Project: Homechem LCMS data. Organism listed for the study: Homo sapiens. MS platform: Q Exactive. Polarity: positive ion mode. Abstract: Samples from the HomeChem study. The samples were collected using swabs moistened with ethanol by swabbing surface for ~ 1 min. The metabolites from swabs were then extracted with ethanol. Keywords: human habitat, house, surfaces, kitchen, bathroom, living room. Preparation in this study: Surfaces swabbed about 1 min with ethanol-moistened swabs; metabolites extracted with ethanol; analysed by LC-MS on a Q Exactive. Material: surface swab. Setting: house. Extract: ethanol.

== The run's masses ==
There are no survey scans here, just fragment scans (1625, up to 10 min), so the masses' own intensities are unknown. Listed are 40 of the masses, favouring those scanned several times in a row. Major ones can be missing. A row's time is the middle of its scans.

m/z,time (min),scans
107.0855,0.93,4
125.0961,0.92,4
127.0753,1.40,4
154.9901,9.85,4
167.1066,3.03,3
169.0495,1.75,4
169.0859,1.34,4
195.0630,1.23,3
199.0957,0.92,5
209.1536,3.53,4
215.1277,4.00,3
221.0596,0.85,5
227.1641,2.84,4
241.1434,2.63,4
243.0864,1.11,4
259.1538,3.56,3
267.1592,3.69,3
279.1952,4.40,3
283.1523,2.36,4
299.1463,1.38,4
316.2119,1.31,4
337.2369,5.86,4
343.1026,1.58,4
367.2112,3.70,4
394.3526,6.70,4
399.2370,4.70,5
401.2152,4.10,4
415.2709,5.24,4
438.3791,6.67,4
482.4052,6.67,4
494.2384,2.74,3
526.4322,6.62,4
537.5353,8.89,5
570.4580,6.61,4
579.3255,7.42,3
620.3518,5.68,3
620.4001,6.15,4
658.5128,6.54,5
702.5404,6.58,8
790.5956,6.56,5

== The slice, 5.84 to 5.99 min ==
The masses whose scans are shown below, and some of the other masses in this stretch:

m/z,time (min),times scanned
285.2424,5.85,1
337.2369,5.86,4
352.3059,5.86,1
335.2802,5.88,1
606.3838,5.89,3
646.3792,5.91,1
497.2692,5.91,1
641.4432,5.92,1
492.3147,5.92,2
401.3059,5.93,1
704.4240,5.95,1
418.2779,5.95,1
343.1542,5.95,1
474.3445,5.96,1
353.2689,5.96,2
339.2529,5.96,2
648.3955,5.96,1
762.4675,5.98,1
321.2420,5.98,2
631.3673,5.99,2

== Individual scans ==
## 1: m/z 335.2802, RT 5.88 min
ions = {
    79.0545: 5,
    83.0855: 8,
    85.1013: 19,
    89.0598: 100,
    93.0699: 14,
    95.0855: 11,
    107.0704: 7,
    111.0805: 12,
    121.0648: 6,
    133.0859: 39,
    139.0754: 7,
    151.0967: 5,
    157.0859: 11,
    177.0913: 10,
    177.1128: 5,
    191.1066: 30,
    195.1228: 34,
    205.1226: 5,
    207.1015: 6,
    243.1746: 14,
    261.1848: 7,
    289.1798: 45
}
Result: Ion C18H39O5+, likely [M+H]+ of C18H38O5; structure open. Likely class: Organooxygen compounds. A better scan would help confirm this.
Peak assignments: 79.0545 C6H7+; 83.0855 C6H11+; 85.1013 C6H13+; 93.0699 C7H9+; 95.0855 C7H11+; 107.0704 C4H11O3+; 111.0805 C7H11O+; 121.0648 C8H9O+; 139.0754 C8H11O2+; 151.0967 C6H15O4+; 157.0859 C8H13O3+; 195.1228 C8H19O5+
Structure candidates for C18H38O5 [M+H]+, most likely first: 2-[2-[2-(2-decoxyethoxy)ethoxy]ethoxy]ethanol, CCCCCCCCCCOCCOCCOCCOCCO 0.44; 2-[2-[2-[2-(3-methylnonoxy)ethoxy]ethoxy]ethoxy]ethanol, CCCCCCC(C)CCOCCOCCOCCOCCO 0.05; 2-[2-[2-[2-(2-methylnonoxy)ethoxy]ethoxy]ethoxy]ethanol, CCCCCCCC(C)COCCOCCOCCOCCO 0.03; other 0.48

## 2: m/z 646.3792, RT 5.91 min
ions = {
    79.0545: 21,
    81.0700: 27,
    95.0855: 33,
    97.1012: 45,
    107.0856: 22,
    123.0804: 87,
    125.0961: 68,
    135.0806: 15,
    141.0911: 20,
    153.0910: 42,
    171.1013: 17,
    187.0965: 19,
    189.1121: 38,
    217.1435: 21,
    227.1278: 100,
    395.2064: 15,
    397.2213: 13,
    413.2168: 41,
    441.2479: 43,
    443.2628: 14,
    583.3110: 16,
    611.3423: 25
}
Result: Ion C32H56NO12+, likely [M+NH4]+ of C32H52O12; structure open.
Peak assignments: 79.0545 C6H7+; 81.0700 C6H9+; 95.0855 C7H11+; 97.1012 C7H13+; 107.0856 C8H11+; 141.0911 C8H13O2+; 153.0910 C9H13O2+; 171.1013 C9H15O3+; 187.0965 C9H15O4+; 189.1121 C9H17O4+; 217.1435 C11H21O4+; 227.1278 C12H19O4+; 395.2064 C21H31O7+; 397.2213 C21H33O7+; 413.2168 C21H33O8+; 441.2479 C23H37O8+; 443.2628 C23H39O8+; 583.3110 C30H47O11+; 611.3423 C32H51O11+ (H2O + NH3 lost)

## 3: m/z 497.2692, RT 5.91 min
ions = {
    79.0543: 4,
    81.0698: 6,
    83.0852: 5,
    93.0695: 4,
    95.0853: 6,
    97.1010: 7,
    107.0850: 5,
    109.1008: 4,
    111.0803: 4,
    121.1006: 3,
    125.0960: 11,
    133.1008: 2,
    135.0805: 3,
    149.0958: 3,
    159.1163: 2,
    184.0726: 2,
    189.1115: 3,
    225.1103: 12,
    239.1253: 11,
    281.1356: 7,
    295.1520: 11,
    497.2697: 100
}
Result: Ion C24H42NaO9+, likely [M+Na]+ of C24H42O9; structure open.
Peak assignments: 79.0543 C6H7+; 81.0698 C6H9+; 83.0852 C6H11+; 93.0695 C7H9+; 95.0853 C7H11+; 97.1010 C7H13+; 107.0850 C8H11+; 109.1008 C8H13+; 111.0803 C7H11O+; 133.1008 C10H13+; 149.0958 C10H13O+; 159.1163 C12H15+; 189.1115 C9H17O4+; 225.1103 C10H18NaO4+; 239.1253 C11H20NaO4+; 281.1356 C13H22NaO5+; 295.1520 C14H24NaO5+; 497.2697 C24H42NaO9+ precursor

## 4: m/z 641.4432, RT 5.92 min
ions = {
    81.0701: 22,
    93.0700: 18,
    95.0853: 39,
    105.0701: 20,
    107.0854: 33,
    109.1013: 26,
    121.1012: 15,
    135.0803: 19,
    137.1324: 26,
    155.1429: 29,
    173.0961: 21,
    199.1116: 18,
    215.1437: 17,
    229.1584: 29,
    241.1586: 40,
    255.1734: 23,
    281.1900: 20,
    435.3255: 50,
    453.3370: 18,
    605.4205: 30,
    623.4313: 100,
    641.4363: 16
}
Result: Tentative composition C39H61O7+. This ion alone may not settle the call.
Peak assignments: 81.0701 C6H9+; 93.0700 C7H9+; 95.0853 C7H11+; 105.0701 C8H9+; 107.0854 C8H11+; 109.1013 C8H13+; 137.1324 C10H17+; 155.1429 C10H19O+; 173.0961 C12H13O+; 199.1116 C14H15O+; 215.1437 C15H19O+; 229.1584 C16H21O+; 241.1586 C17H21O+; 255.1734 C18H23O+; 281.1900 C20H25O+; 435.3255 C30H43O2+; 453.3370 C30H45O3+; 605.4205 C39H57O5+ (2 H2O lost); 623.4313 C39H59O6+ (H2O lost); 641.4363 C39H61O7+ precursor

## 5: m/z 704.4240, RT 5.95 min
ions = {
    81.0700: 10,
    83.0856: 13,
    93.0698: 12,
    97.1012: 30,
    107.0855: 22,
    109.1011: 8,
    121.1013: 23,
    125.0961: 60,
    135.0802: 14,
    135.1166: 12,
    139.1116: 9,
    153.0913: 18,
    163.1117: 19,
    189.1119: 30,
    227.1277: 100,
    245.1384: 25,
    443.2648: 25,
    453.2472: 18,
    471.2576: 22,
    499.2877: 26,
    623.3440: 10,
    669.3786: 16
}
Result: Fragments with one fitting formula: 163.1117 C11H15O+, 153.0913 C9H13O2+, 139.1116 C9H15O+, 135.1166 C10H15+, 109.1011 C8H13+, 107.0855 C8H11+, 97.1012 C7H13+, 93.0698 C7H9+, 83.0856 C6H11+, 81.0700 C6H9+. Tentative formulas, best first: C35H62NO13+ 0.13.

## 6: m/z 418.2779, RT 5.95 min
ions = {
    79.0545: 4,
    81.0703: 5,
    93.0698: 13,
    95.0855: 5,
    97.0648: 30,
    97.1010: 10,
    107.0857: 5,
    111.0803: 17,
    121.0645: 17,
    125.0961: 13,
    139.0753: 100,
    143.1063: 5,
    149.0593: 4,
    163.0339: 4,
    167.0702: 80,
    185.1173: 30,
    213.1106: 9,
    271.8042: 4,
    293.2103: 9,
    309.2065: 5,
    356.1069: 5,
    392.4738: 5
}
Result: Fragments with one fitting formula: 111.0803 C7H11O+, 97.1010 C7H13+, 97.0648 C6H9O+, 93.0698 C7H9+, 81.0703 C6H9+. Tentative formulas, best first: C21H40NO7+ 0.16.

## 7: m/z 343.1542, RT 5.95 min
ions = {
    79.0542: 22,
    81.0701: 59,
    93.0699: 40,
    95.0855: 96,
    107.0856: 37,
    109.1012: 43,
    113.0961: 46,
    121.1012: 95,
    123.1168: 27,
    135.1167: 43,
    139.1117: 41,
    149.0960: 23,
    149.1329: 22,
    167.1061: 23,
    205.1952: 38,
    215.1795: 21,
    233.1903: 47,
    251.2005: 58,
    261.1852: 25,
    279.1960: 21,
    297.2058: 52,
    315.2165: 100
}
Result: Tentative composition C20H23O5+. A better scan would help confirm this.
Peak assignments: 79.0542 C6H7+; 81.0701 C6H9+; 93.0699 C7H9+; 95.0855 C7H11+; 107.0856 C8H11+; 109.1012 C8H13+; 113.0961 C7H13O+; 123.1168 C9H15+; 135.1167 C10H15+; 139.1117 C9H15O+; 149.0960 C10H13O+; 149.1329 C11H17+; 167.1061 C10H15O2+

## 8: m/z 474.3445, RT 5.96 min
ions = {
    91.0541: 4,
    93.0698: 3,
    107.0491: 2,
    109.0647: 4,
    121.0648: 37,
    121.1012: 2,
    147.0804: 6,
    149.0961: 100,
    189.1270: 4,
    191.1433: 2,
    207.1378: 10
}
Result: Fragments with one fitting formula: 149.0961 C10H13O+, 121.0648 C8H9O+. Tentative formulas, best first: C25H48NO7+ 0.30.

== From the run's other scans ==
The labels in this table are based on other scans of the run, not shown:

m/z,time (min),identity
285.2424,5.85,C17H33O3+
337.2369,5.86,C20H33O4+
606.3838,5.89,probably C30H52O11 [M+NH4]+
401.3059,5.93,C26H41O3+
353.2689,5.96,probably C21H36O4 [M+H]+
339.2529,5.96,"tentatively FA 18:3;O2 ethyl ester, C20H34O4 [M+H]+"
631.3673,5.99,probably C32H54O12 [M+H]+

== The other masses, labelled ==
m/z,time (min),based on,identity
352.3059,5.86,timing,probably [M+NH4]+ of the molecule that gives 335.2802 (C18H38O5)
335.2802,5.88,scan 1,probably C18H38O5 [M+H]+
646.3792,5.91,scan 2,probably C32H52O12 [M+NH4]+
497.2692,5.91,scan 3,probably C24H42O9 [M+Na]+
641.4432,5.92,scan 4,tentatively C39H61O7+
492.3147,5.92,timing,probably [M+NH4]+ of the molecule that gives 497.2692 (C24H42O9)
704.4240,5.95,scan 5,not assigned
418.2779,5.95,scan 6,not assigned
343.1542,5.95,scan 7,tentatively C20H23O5+
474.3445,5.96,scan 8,not assigned
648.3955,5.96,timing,probably [M+NH4]+ of the molecule that gives 631.3673 (C32H54O12)
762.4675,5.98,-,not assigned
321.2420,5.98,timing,probably [M+H-H2O]+ of the molecule that gives 339.2529 (tentatively FA 18:3;O2 ethyl ester)

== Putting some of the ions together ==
- At 5.88 min, 2 masses probably come from one molecule, C18H38O5: 335.2802 [M+H]+ and 352.3059 [M+NH4]+.
- At 5.91 min, 2 masses probably come from one molecule, C24H42O9: 497.2692 [M+Na]+ and 492.3147 [M+NH4]+.
- At 5.96 min, 2 masses probably come from one molecule, tentatively FA 18:3;O2 ethyl ester (C20H34O4): 339.2529 [M+H]+ and 321.2420 [M+H-H2O]+.
- At 5.99 min, 2 masses probably come from one molecule, C32H54O12: 631.3673 [M+H]+ and 648.3955 [M+NH4]+.